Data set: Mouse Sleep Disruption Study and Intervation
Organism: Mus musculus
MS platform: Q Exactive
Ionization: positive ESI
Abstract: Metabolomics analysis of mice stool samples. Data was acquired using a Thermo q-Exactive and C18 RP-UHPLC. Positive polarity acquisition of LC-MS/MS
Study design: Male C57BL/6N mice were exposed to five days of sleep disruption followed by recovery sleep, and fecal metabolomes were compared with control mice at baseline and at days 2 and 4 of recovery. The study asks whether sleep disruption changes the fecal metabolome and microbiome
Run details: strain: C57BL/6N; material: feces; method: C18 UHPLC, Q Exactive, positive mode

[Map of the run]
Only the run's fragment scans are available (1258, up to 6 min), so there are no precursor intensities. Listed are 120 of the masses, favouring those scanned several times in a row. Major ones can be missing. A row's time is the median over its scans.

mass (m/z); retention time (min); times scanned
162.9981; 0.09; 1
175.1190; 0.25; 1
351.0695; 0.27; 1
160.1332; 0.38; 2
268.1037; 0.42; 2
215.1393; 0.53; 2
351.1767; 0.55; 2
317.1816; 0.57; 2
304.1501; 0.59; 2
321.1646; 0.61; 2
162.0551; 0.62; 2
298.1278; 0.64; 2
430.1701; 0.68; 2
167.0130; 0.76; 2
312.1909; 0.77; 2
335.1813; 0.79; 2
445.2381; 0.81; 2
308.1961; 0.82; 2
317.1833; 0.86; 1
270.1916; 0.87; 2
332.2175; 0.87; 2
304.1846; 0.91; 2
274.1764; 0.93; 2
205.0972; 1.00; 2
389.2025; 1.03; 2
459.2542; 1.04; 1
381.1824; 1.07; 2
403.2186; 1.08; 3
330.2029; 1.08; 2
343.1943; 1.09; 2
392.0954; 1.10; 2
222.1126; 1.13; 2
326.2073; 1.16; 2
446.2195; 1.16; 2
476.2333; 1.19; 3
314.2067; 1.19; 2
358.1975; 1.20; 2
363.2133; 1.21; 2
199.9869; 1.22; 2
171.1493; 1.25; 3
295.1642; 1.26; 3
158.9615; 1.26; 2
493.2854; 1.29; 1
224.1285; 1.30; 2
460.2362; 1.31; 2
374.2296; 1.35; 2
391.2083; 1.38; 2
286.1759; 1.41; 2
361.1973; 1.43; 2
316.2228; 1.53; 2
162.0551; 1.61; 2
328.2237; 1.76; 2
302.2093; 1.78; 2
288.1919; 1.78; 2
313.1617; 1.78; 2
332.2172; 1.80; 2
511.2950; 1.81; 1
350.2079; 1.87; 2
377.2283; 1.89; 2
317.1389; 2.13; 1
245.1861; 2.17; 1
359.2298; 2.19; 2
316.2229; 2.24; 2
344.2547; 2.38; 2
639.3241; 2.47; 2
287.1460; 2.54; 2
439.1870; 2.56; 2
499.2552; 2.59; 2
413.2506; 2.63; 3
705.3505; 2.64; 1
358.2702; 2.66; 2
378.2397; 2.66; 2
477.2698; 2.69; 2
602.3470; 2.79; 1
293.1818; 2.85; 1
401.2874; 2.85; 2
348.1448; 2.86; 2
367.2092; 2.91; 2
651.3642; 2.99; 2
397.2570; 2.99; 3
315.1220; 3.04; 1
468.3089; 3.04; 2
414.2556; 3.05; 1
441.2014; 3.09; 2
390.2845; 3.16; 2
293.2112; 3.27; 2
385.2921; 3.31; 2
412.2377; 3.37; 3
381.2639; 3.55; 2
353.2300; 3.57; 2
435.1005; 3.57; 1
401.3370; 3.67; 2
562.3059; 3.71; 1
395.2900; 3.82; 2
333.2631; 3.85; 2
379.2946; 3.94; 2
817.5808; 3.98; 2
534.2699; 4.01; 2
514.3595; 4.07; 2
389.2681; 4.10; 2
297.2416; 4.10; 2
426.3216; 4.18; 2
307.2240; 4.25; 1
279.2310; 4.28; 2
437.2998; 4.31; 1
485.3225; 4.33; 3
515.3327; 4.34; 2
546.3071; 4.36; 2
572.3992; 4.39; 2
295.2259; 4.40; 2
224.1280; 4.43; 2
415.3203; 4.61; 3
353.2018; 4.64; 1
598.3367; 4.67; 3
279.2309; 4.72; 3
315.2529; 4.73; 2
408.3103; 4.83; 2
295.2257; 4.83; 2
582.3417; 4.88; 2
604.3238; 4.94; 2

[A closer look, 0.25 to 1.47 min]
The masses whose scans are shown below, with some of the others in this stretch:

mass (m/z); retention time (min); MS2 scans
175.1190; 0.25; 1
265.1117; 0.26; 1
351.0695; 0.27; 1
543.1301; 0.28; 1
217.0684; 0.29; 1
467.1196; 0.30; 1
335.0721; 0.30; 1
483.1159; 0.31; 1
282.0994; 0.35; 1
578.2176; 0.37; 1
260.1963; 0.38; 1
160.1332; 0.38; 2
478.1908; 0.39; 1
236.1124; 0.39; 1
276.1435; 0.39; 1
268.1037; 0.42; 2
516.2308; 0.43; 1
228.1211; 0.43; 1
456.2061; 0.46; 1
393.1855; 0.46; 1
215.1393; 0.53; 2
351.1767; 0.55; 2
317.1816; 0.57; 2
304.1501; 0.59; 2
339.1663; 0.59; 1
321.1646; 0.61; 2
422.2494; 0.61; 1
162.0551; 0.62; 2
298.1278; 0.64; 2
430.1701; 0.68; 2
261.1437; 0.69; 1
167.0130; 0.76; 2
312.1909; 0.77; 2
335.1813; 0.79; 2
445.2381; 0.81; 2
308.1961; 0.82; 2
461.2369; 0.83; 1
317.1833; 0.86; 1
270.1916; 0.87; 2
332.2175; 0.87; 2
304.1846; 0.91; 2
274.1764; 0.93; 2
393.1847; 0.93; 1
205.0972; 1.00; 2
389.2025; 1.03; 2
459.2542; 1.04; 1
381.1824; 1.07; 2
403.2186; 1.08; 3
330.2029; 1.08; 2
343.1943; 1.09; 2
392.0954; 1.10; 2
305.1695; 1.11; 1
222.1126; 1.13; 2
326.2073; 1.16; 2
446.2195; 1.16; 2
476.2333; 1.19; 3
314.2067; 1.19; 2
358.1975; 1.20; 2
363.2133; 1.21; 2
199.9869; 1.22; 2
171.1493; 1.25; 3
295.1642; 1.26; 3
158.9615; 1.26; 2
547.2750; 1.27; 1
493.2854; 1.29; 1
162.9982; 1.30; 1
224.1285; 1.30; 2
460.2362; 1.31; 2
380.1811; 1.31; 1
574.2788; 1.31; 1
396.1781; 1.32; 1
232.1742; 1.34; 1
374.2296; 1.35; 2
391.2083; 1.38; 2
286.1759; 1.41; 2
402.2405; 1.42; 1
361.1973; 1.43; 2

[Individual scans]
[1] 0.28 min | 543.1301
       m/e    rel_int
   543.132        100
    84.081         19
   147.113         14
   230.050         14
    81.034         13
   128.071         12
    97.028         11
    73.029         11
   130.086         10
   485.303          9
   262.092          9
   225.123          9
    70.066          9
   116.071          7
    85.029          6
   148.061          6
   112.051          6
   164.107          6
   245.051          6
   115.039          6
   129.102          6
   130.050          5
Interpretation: By mass alone: 130.050 C5H8NO3+, 116.071 C5H10NO2+, 115.039 C5H7O3+, 85.029 C4H5O2+, 84.081 C5H10N+, 73.029 C3H5O2+, 70.066 C4H8N+. Often a marker: 84.081 (lysine or pipecolate immonium), 70.066 (proline immonium); isomers are possible. Formula candidates: C18H27N2O17+, score 0.14.

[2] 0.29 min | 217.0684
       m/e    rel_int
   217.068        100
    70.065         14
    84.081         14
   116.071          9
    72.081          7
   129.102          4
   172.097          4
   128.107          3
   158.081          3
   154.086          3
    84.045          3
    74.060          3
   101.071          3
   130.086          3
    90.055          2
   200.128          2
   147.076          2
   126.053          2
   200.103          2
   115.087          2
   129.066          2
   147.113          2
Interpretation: By mass alone: 101.071 C4H9N2O+, 84.045 C4H6NO+, 74.060 C3H8NO+, 70.065 C4H8N+. Often a marker: 84.045 (glutamate or glutamine fragment), 70.065 (proline immonium); isomers are possible.

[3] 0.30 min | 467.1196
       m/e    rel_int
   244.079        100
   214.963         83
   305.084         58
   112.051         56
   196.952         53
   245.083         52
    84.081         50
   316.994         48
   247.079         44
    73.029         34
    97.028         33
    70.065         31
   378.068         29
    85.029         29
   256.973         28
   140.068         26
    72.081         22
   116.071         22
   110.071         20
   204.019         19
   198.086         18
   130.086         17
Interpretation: By mass alone: 116.071 C5H10NO2+, 85.029 C4H5O2+, 84.081 C5H10N+, 73.029 C3H5O2+, 72.081 C4H10N+, 70.065 C4H8N+. Often a marker: 84.081 (lysine or pipecolate immonium), 70.065 (proline immonium); isomers are possible.

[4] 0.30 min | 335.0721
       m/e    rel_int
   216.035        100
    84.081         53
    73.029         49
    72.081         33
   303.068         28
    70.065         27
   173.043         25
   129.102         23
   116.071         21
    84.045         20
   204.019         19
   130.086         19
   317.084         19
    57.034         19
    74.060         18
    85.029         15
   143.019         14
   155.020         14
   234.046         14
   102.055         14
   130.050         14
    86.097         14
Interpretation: By mass alone: 130.050 C5H8NO3+, 116.071 C5H10NO2+, 102.055 C4H8NO2+, 86.097 C5H12N+, 85.029 C4H5O2+, 84.081 C5H10N+, 84.045 C4H6NO+, 74.060 C3H8NO+, 73.029 C3H5O2+, 72.081 C4H10N+, 70.065 C4H8N+, 57.034 C3H5O+. Often a marker: 84.081 (lysine or pipecolate immonium), 84.045 (glutamate or glutamine fragment), 70.065 (proline immonium); isomers are possible.

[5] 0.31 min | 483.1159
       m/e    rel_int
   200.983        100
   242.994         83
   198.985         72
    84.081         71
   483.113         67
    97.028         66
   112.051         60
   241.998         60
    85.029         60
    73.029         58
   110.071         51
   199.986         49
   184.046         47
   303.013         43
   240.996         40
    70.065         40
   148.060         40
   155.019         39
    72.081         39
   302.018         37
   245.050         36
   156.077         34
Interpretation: By mass alone: 85.029 C4H5O2+, 84.081 C5H10N+, 73.029 C3H5O2+, 72.081 C4H10N+, 70.065 C4H8N+. Often a marker: 84.081 (lysine or pipecolate immonium), 70.065 (proline immonium); isomers are possible.

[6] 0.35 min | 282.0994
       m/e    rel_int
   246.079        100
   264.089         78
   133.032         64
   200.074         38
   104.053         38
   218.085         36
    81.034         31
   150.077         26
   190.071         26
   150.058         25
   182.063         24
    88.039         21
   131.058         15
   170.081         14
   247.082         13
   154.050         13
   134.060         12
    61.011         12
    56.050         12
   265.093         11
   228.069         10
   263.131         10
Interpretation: Ion C10H20NO6S+, likely [M+H]+ of C10H19NO6S; structure open. Estimated probability 0.86.
Possible structures for C10H19NO6S [M+H]+ (probability):
- CSCCC(NCC(=O)C(O)C(O)CO)C(=O)O 0.12
- something else 0.88
Fragment ions:
- 56.050 C3H6N+
- 61.011 C2H5S+
- 81.034 C5H5O+
- 88.039 C3H6NO2+ (loss of C7H14O4S)
- 104.053 C4H10NS+ (loss of C6H10O6)
- 133.032 C5H9O2S+ (loss of C5H11NO4)
- 134.060 C8H8NO+
- 150.058 C5H12NO2S+ (loss of C5H8O4)
- 154.050 C7H8NO3+
- 170.081 C8H12NO3+
- 182.063 C9H12NOS+
- 190.071 C7H12NO5+ (loss of C3H8OS)
- 200.074 C9H14NO2S+
- 218.085 C9H16NO3S+ (loss of CH2O2 + H2O)
- 228.069 C10H14NO3S+ (loss of 3 H2O)
- 246.079 C10H16NO4S+ (loss of 2 H2O)
- 264.089 C10H18NO5S+ (loss of H2O)

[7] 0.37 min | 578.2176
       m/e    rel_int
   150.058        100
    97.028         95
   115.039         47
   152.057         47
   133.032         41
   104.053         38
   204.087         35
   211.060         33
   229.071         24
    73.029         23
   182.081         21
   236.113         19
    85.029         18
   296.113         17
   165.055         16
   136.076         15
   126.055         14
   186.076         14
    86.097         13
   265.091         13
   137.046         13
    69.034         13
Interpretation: By mass alone: 115.039 C5H7O3+, 86.097 C5H12N+, 85.029 C4H5O2+, 73.029 C3H5O2+.

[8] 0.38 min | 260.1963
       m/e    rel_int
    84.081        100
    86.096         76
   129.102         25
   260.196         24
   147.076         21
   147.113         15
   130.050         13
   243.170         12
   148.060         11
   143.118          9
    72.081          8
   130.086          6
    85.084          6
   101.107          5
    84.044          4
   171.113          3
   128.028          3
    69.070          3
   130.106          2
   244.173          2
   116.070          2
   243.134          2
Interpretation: Ion C12H26N3O3+, likely [M+H]+ of C12H25N3O3; structure open. Estimated probability 0.98. Class: Carboxylic acids and derivatives.
Possible structures for C12H25N3O3 [M+H]+ (probability):
- Lysyl-Isoleucine, CCC(C)C(NC(=O)C(N)CCCCN)C(=O)O 0.09
- isoleucyl-lysine, CCC(C)C(N)C(=O)NC(CCCCN)C(=O)O 0.05
- H-Lys-Leu-OH, CC(C)CC(NC(=O)C(N)CCCCN)C(=O)O 0.05
- 6-amino-2-(2-aminohexanoylamino)hexanoic acid, CCCCC(N)C(=O)NC(CCCCN)C(=O)O 0.03
- something else 0.78
Fragment ions:
- 72.081 C4H10N+ (loss of C8H16N2O3)
- 84.081 C5H10N+ (loss of C7H16N2O3)
- 86.096 C5H12N+ (loss of C7H14N2O3)
- 101.107 C5H13N2+ (loss of C7H13NO3)
- 130.050 C5H8NO3+ (loss of C7H18N2)
- 130.086 C6H12NO2+ (loss of C6H14N2O)
- 143.118 C7H15N2O+ (loss of C5H11NO2)
- 147.076 C5H11N2O3+ (loss of C7H15N)
- 147.113 C6H15N2O2+ (loss of C6H11NO)
- 243.170 C12H23N2O3+ (loss of NH3)
- 260.196 C12H26N3O3+ precursor

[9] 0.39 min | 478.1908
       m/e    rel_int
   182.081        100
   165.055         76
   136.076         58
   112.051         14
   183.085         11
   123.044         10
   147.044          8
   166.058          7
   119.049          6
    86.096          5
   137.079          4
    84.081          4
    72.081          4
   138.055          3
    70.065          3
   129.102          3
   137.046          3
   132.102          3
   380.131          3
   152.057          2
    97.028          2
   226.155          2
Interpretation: Ion C18H33NNaO12+, likely [M+Na]+ of C18H33NO12; structure open. This ion alone may not settle the call. Estimated probability 0.72.
Fragment ions:
- 86.096 C5H12N+
- 119.049 C8H7O+
- 123.044 C7H7O2+
- 136.076 C8H10NO+
- 147.044 C9H7O2+
- 165.055 C9H9O3+
- 182.081 C9H12NO3+

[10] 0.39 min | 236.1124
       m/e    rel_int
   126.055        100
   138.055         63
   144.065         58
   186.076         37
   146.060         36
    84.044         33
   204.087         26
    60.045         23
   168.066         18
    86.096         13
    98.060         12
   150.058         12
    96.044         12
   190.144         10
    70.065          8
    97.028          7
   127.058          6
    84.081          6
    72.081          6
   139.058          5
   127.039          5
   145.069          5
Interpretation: Likely Methyl 2-acetamido-2-deoxy-glucopyranoside, COC1OC(CO)C(O)C(O)C1NC(C)=O or a close isomer (C9H17NO6, [M+H]+). Estimated probability 0.82.
Possible structures for C9H17NO6 [M+H]+ (probability):
- Methyl 2-acetamido-2-deoxy-glucopyranoside, COC1OC(CO)C(O)C(O)C1NC(C)=O 0.29
- COC1OC(CO)C(O)C(NC(C)=O)C1O 0.04
- COC1OC(C(O)CO)C(O)C1NC(C)=O 0.03
- something else 0.64
Fragment ions:
- 60.045 C2H6NO+ (loss of C7H12O5)
- 70.065 C4H8N+ (loss of C5H10O6)
- 72.081 C4H10N+ (loss of C5H8O6)
- 84.044 C4H6NO+ (loss of C5H12O5)
- 84.081 C5H10N+ (loss of C4H8O6)
- 86.096 C5H12N+ (loss of C4H6O6)
- 96.044 C5H6NO+
- 97.028 C5H5O2+
- 98.060 C5H8NO+ (loss of C4H10O5)
- 126.055 C6H8NO2+
- 127.039 C6H7O3+
- 138.055 C7H8NO2+
- 144.065 C6H10NO3+ (loss of C3H8O3)
- 146.060 C9H8NO+
- 168.066 C8H10NO3+
- 186.076 C8H12NO4+
- 204.087 C8H14NO5+ (loss of CH4O)

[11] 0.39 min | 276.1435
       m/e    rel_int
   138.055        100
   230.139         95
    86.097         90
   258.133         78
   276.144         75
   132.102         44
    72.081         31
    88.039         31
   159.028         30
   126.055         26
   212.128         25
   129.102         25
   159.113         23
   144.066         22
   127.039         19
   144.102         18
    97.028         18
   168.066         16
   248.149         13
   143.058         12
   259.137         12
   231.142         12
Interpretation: Tentative composition C12H22NO6+. A better scan would help confirm this. Estimated probability 0.78.
Fragment ions:
- 72.081 C4H10N+
- 86.097 C5H12N+ (loss of C7H10O6)
- 88.039 C3H6NO2+ (loss of C9H16O4)
- 97.028 C5H5O2+ (loss of C7H17NO4)
- 126.055 C6H8NO2+ (loss of C6H14O4)
- 127.039 C6H7O3+ (loss of C6H15NO3)
- 132.102 C6H14NO2+ (loss of C6H8O4)
- 138.055 C7H8NO2+
- 144.066 C6H10NO3+ (loss of C6H12O3)
- 144.102 C7H14NO2+ (loss of C5H8O4)
- 159.028 C6H7O5+ (loss of C6H15NO)
- 212.128 C11H18NO3+ (loss of CH2O2 + H2O)
- 230.139 C11H20NO4+ (loss of CH2O2)
- 248.149 C11H22NO5+ (loss of CO)
- 258.133 C12H20NO5+ (loss of H2O)
- 276.144 C12H22NO6+ precursor

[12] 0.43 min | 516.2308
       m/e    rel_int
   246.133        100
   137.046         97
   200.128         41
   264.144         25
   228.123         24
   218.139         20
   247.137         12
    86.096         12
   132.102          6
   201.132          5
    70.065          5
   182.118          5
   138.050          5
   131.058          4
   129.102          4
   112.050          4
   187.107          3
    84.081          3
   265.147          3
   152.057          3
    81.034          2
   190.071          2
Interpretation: By mass alone: 86.096 C5H12N+, 70.065 C4H8N+.

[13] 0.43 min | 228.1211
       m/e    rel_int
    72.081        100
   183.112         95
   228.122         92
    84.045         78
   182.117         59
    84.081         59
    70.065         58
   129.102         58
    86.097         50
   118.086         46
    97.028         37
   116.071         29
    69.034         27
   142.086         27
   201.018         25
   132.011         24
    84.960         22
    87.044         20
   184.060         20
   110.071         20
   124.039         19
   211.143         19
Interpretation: Ion C11H18NO4+, likely [M+H]+ of C11H17NO4; structure open. Estimated probability 0.79.
Possible structures for C11H17NO4 [M+H]+ (probability):
- CCC(C)C(NC(=O)C=CC(C)=O)C(=O)O (in silico) 0.12
- CC(=O)C=CC(=O)NC(CC(C)C)C(=O)O (in silico) 0.03
- something else 0.85
Fragment ions:
- 69.034 C4H5O+ (loss of C7H13NO3)
- 70.065 C4H8N+ (loss of C7H10O4)
- 72.081 C4H10N+ (loss of C7H8O4)
- 84.045 C4H6NO+ (loss of C7H12O3)
- 84.081 C5H10N+ (loss of C6H8O4)
- 86.097 C5H12N+ (loss of C6H6O4)
- 87.044 C4H7O2+ (loss of C7H11NO2)
- 97.028 C5H5O2+ (loss of C6H13NO2)
- 116.071 C5H10NO2+ (loss of C6H8O2)
- 118.086 C5H12NO2+ (loss of C6H6O2)
- 124.039 C6H6NO2+ (loss of C5H12O2)
- 142.086 C7H12NO2+ (loss of C4H6O2)
- 182.117 C10H16NO2+ (loss of CH2O2)
- 184.060 C8H10NO4+ (loss of C3H8)
- 228.122 C11H18NO4+ precursor

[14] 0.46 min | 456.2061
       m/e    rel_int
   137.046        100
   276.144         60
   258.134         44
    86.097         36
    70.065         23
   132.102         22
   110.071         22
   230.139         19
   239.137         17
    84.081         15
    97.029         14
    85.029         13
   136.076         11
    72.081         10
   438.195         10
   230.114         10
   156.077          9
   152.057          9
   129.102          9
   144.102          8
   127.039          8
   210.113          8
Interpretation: Elutes with scan 9, and the two masses fit one molecule, C18H33NO12, as [M+Na]+ there and [M+H]+ here. That would make the ion C18H34NO12+.
Possible structures for C18H33NO12 [M+H]+ (probability):
- CC(C)CC(NCC1(O)OC(CO)C(OC2OC(CO)C(O)C(O)C2O)C1O)C(=O)O 0.10
- CC(C)CC(NCC1(O)OCC(O)C(OC2OC(CO)C(O)C(O)C2O)C1O)C(=O)O 0.08
- something else 0.82
Fragment ions:
- 70.065 C4H8N+
- 72.081 C4H10N+
- 84.081 C5H10N+
- 85.029 C4H5O2+
- 86.097 C5H12N+
- 97.029 C5H5O2+
- 127.039 C6H7O3+
- 132.102 C6H14NO2+
- 136.076 C8H10NO+
- 144.102 C7H14NO2+
- 210.113 C11H16NO3+
- 230.139 C11H20NO4+
- 258.134 C12H20NO5+ (loss of C6H14O7)
- 276.144 C12H22NO6+ (loss of C6H12O6)
- 438.195 C18H32NO11+ (loss of H2O)

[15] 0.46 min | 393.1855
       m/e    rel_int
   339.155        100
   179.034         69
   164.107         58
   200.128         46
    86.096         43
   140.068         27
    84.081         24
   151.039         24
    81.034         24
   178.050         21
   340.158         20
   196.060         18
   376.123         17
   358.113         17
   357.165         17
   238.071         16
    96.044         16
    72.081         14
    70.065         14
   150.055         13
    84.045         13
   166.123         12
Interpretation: Tentative composition C16H29N2O9+. Estimated probability 0.59.
Possible structures for C16H28N2O9 [M+H]+ (probability):
- CCCCC(=O)NCC(O)C(O)C1OC(O)(C(=O)O)CC(O)C1NC(C)=O 0.19
- CCC(C)C(=O)NCC(O)C(O)C1OC(O)(C(=O)O)CC(O)C1NC(C)=O 0.05
- something else 0.76
Fragment ions:
- 70.065 C4H8N+
- 72.081 C4H10N+
- 81.034 C5H5O+
- 84.045 C4H6NO+
- 84.081 C5H10N+
- 86.096 C5H12N+
- 96.044 C5H6NO+
- 150.055 C8H8NO2+
- 151.039 C8H7O3+
- 164.107 C10H14NO+
- 166.123 C10H16NO+
- 178.050 C9H8NO3+
- 179.034 C9H7O4+
- 196.060 C9H10NO4+
- 200.128 C10H18NO3+ (loss of C6H11NO6)
- 339.155 C16H23N2O6+ (loss of 3 H2O)
- 357.165 C16H25N2O7+ (loss of 2 H2O)

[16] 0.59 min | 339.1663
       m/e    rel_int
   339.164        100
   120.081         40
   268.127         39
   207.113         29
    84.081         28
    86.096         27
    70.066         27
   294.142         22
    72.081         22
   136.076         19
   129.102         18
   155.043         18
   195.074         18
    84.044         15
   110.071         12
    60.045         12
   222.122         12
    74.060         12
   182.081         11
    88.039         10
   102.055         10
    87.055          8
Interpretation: Tentative composition C13H24N4NaO5+. Estimated probability 0.70.
Fragment ions:
- 60.045 C2H6NO+
- 70.066 C4H8N+
- 72.081 C4H10N+
- 74.060 C3H8NO+
- 84.044 C4H6NO+
- 84.081 C5H10N+
- 86.096 C5H12N+
- 87.055 C3H7N2O+
- 88.039 C3H6NO2+
- 102.055 C4H8NO2+
- 110.071 C5H8N3+
- 120.081 C8H10N+
- 136.076 C8H10NO+
- 155.043 C4H8N2NaO3+ (loss of C9H16N2O2)
- 182.081 C9H12NO3+ (loss of C4H12N3NaO2)
- 195.074 C7H12N2NaO3+ (loss of C6H12N2O2)
- 207.113 C11H15N2O2+
- 268.127 C10H19N3NaO4+ (loss of C3H5NO)
- 294.142 C12H21N3NaO4+ (loss of CH3NO)
- 339.164 C13H24N4NaO5+ precursor

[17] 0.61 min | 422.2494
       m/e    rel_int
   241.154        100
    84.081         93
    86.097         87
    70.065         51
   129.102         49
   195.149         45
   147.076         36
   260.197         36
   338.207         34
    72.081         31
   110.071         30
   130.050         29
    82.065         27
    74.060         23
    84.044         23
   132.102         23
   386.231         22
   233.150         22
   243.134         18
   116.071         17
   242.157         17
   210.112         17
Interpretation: Tentative composition C18H36N3O8+. Estimated probability 0.77.
Fragment ions:
- 70.065 C4H8N+
- 72.081 C4H10N+
- 74.060 C3H8NO+
- 82.065 C5H8N+
- 84.044 C4H6NO+
- 84.081 C5H10N+
- 86.097 C5H12N+
- 110.071 C5H8N3+
- 116.071 C5H10NO2+
- 130.050 C5H8NO3+
- 132.102 C6H14NO2+
- 147.076 C5H11N2O3+
- 195.149 C11H19N2O+
- 210.112 C11H16NO3+
- 233.150 C10H21N2O4+ (loss of C8H15NO4)
- 241.154 C12H21N2O3+ (loss of C6H15NO5)
- 243.134 C11H19N2O4+ (loss of C7H17NO4)
- 260.197 C12H26N3O3+ (loss of C6H10O5)
- 338.207 C17H28N3O4+
- 386.231 C18H32N3O6+ (loss of 2 H2O)

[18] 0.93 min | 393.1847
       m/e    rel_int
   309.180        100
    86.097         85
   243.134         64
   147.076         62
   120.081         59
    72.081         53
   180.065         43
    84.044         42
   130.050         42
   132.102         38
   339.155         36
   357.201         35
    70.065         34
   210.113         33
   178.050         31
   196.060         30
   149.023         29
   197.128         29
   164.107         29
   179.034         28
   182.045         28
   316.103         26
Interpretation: Neutral losses: 3 H2O to 339.155. By mass alone: 130.050 C5H8NO3+, 120.081 C8H10N+, 86.097 C5H12N+, 84.044 C4H6NO+, 72.081 C4H10N+, 70.065 C4H8N+. Often a marker: 120.081 (phenylalanine immonium), 86.097 (leucine or isoleucine immonium), 84.044 (glutamate or glutamine fragment); isomers are possible. Formula candidates: C16H29N2O9+, score 0.08.

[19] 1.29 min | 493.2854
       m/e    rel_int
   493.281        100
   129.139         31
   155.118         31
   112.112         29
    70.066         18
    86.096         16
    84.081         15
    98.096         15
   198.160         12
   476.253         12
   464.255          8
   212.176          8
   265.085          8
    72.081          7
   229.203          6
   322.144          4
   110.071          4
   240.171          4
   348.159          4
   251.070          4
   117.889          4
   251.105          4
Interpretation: By mass alone: 129.139 C7H17N2+, 112.112 C7H14N+, 98.096 C6H12N+, 86.096 C5H12N+, 84.081 C5H10N+, 72.081 C4H10N+, 70.066 C4H8N+. Often a marker: 86.096 (leucine or isoleucine immonium), 84.081 (lysine or pipecolate immonium), 70.066 (proline immonium); isomers are possible.

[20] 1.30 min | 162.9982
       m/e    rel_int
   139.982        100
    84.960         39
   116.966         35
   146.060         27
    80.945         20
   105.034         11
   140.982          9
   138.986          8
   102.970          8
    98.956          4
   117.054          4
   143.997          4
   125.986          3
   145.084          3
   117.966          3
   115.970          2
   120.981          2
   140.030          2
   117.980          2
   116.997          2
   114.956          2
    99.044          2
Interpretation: Likely inorganic or metal-containing ion. A better scan would help confirm this. Estimated probability 0.78.

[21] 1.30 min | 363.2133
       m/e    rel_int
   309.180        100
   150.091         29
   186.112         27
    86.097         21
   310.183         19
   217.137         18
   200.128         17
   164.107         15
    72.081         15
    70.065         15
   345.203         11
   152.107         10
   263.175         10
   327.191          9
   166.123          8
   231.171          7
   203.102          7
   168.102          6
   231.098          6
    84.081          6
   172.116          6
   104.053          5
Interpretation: Ion C16H31N2O7+, likely [M+H]+ of C16H30N2O7; structure open. Estimated probability 0.83.
Fragment ions:
- 70.065 C4H8N+
- 72.081 C4H10N+
- 84.081 C5H10N+
- 86.097 C5H12N+
- 150.091 C9H12NO+
- 152.107 C9H14NO+
- 164.107 C10H14NO+
- 166.123 C10H16NO+ (loss of C6H15NO6)
- 168.102 C9H14NO2+ (loss of C7H17NO5)
- 186.112 C9H16NO3+ (loss of C7H15NO4)
- 200.128 C10H18NO3+ (loss of C6H13NO4)
- 203.102 C8H15N2O4+ (loss of C8H16O3)
- 231.098 C9H15N2O5+ (loss of C7H16O2)
- 231.171 C11H23N2O3+ (loss of C5H8O4)
- 263.175 C15H23N2O2+
- 309.180 C16H25N2O4+ (loss of 3 H2O)
- 327.191 C16H27N2O5+ (loss of 2 H2O)
- 345.203 C16H29N2O6+ (loss of H2O)

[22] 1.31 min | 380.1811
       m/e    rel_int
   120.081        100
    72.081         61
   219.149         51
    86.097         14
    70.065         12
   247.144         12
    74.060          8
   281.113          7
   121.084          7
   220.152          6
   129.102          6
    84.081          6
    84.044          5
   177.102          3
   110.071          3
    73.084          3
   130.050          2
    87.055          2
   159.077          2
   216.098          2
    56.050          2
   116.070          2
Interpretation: [M+H]+ of C18H25N3O6; a weak lead is Val-Phe-Asp, CC(C)C(N)C(=O)NC(Cc1ccccc1)C(=O)NC(CC(=O)O)C(=O)O or something close to it. Estimated probability 0.62. Class: Polypeptides.
Fragment ions:
- 70.065 C4H8N+
- 72.081 C4H10N+
- 74.060 C3H8NO+
- 84.044 C4H6NO+
- 84.081 C5H10N+
- 86.097 C5H12N+
- 120.081 C8H10N+
- 219.149 C13H19N2O+ (loss of C5H7NO5)
- 247.144 C14H19N2O2+ (loss of C4H7NO4)
- 281.113 C13H17N2O5+ (loss of C5H9NO)

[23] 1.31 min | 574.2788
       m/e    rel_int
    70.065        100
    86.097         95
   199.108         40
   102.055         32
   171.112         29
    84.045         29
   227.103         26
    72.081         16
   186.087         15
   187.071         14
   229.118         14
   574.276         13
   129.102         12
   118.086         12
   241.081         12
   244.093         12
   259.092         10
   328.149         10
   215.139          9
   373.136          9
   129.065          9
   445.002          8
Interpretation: By mass alone: 118.086 C5H12NO2+, 102.055 C4H8NO2+, 86.097 C5H12N+, 84.045 C4H6NO+, 72.081 C4H10N+, 70.065 C4H8N+. Often a marker: 86.097 (leucine or isoleucine immonium), 84.045 (glutamate or glutamine fragment), 70.065 (proline immonium); isomers are possible.

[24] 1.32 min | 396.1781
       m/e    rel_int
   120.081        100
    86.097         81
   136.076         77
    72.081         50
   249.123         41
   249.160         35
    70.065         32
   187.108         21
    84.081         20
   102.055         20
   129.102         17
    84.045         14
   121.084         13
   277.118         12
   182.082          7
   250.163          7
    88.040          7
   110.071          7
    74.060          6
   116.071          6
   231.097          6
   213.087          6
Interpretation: Ion C18H26N3O7+, likely [M+H]+ of C18H25N3O7; structure open. A better scan would help confirm this. Estimated probability 0.88.
Possible structures for C18H25N3O7 [M+H]+ (probability):
- Val-Asp-Tyr, CC(C)C(N)C(=O)NC(CC(=O)O)C(=O)NC(Cc1ccc(O)cc1)C(=O)O 0.39
- something else 0.61
Fragment ions:
- 70.065 C4H8N+
- 72.081 C4H10N+
- 74.060 C3H8NO+
- 84.045 C4H6NO+
- 84.081 C5H10N+
- 86.097 C5H12N+
- 88.040 C3H6NO2+
- 102.055 C4H8NO2+
- 110.071 C5H8N3+
- 116.071 C5H10NO2+
- 120.081 C8H10N+
- 136.076 C8H10NO+
- 182.082 C9H12NO3+
- 187.108 C8H15N2O3+
- 213.087 C9H13N2O4+ (loss of C9H13NO3)
- 231.097 C9H15N2O5+ (loss of C9H11NO2)
- 249.123 C13H17N2O3+ (loss of C5H9NO4)
- 249.160 C14H21N2O2+ (loss of C4H5NO5)
- 277.118 C14H17N2O4+ (loss of C4H9NO3)

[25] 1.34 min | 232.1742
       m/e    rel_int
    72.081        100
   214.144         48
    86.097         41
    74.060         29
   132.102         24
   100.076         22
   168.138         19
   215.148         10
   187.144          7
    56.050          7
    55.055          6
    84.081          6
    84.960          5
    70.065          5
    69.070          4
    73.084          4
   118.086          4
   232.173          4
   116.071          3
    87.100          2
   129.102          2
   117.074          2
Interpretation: Ion C11H23N2O3+, likely [M+H]+ of C11H22N2O3; structure open. The selected precursor is its M+1 isotope peak. Estimated probability 0.91.

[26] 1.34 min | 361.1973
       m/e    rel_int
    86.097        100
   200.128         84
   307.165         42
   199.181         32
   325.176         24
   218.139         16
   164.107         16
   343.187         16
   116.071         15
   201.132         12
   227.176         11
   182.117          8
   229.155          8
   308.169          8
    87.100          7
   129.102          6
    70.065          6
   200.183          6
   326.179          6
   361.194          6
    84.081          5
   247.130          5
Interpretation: Ion C16H29N2O7+, likely [M+H]+ of C16H28N2O7; structure open. Estimated probability 0.90.
Fragment ions:
- 70.065 C4H8N+
- 84.081 C5H10N+
- 86.097 C5H12N+
- 116.071 C5H10NO2+
- 164.107 C10H14NO+ (loss of C6H15NO6)
- 182.117 C10H16NO2+ (loss of C6H13NO5)
- 199.181 C11H23N2O+ (loss of C5H6O6)
- 200.128 C10H18NO3+ (loss of C6H11NO4)
- 218.139 C10H20NO4+ (loss of C6H9NO3)
- 227.176 C12H23N2O2+ (loss of C4H6O5)
- 229.155 C11H21N2O3+ (loss of C5H8O4)
- 247.130 C10H19N2O5+ (loss of C6H10O2)
- 307.165 C16H23N2O4+ (loss of 3 H2O)
- 325.176 C16H25N2O5+ (loss of 2 H2O)
- 343.187 C16H27N2O6+ (loss of H2O)
- 361.194 C16H29N2O7+ precursor

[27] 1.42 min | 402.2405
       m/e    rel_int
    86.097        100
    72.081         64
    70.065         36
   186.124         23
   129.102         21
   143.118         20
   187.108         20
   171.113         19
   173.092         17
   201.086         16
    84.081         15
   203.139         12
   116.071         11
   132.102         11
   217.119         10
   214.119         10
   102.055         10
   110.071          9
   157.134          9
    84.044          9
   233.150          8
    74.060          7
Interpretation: By mass alone: 116.071 C5H10NO2+, 102.055 C4H8NO2+, 86.097 C5H12N+, 84.081 C5H10N+, 84.044 C4H6NO+, 74.060 C3H8NO+, 72.081 C4H10N+, 70.065 C4H8N+. Often a marker: 86.097 (leucine or isoleucine immonium), 84.081 (lysine or pipecolate immonium), 70.065 (proline immonium); isomers are possible.

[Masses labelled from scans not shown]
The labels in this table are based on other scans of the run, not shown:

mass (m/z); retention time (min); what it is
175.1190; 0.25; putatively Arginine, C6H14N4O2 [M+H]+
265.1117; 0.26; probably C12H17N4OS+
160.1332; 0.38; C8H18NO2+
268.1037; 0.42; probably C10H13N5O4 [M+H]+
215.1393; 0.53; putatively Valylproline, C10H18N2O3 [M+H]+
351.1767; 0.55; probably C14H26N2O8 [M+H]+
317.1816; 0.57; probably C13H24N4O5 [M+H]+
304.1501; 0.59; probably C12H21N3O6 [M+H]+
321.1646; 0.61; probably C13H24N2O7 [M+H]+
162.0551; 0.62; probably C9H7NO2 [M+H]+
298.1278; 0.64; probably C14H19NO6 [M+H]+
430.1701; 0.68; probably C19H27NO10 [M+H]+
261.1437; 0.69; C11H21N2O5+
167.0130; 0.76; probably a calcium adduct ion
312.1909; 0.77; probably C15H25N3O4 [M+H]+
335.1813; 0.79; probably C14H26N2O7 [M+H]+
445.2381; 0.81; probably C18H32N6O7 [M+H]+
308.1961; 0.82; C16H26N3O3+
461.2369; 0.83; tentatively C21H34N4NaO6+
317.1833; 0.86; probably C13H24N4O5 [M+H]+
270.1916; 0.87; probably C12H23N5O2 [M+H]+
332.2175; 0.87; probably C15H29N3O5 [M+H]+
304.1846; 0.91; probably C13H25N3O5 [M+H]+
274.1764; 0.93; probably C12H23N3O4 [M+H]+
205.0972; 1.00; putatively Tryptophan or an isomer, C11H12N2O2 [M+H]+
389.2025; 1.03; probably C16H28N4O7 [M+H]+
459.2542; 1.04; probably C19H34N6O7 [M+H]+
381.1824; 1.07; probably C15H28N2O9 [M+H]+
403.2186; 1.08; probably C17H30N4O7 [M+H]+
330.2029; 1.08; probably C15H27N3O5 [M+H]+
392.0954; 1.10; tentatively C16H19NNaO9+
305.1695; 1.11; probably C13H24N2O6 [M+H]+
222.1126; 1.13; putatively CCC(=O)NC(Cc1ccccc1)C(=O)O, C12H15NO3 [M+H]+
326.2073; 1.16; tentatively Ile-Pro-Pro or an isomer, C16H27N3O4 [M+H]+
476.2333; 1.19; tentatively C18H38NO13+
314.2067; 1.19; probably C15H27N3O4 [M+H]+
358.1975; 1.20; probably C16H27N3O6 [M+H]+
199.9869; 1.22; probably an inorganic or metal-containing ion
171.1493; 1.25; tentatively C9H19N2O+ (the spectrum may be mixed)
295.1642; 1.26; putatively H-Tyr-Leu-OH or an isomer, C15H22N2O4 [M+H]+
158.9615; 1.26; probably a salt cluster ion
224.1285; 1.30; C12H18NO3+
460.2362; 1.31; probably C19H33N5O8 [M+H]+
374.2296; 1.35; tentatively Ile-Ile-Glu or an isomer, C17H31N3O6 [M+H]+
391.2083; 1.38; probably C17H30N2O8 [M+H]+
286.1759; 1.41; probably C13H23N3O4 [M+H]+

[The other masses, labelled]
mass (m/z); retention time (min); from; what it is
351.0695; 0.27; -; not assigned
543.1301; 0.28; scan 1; not assigned
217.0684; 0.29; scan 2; not assigned
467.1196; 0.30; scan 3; not assigned
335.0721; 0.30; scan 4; not assigned
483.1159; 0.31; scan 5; not assigned
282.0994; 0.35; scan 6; probably C10H19NO6S [M+H]+
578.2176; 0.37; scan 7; not assigned
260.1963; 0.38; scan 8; probably C12H25N3O3 [M+H]+
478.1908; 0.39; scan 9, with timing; probably [M+Na]+ of the molecule that gives 456.2061 (C18H33NO12)
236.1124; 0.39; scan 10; likely Methyl 2-acetamido-2-deoxy-glucopyranoside or an isomer, C9H17NO6 [M+H]+
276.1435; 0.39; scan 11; tentatively C12H22NO6+
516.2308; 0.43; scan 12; not assigned
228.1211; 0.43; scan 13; probably C11H17NO4 [M+H]+
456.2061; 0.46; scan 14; probably C18H33NO12 [M+H]+
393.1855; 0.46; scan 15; tentatively C16H29N2O9+
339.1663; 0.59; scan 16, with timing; probably [M+Na]+ of the molecule that gives 317.1816 (C13H24N4O5)
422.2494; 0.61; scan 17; tentatively C18H36N3O8+
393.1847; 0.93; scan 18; not assigned
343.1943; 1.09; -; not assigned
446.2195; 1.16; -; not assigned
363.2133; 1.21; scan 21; probably C16H30N2O7 [M+H]+
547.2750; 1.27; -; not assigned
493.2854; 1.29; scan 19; not assigned
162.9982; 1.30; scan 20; probably an inorganic or metal-containing ion
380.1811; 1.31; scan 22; tentatively Val-Phe-Asp or an isomer, C18H25N3O6 [M+H]+
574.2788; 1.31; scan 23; not assigned
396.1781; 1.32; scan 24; probably C18H25N3O7 [M+H]+
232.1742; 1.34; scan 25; perhaps an isotope peak of C11H23N2O3+
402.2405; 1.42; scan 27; not assigned
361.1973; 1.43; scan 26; probably C16H28N2O7 [M+H]+

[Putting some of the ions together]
- At 0.46 min, 2 masses probably come from one molecule, C18H33NO12: 456.2061 [M+H]+ and 478.1908 [M+Na]+.
- At 0.57 min, 2 masses probably come from one molecule, C13H24N4O5: 317.1816 [M+H]+ and 339.1663 [M+Na]+.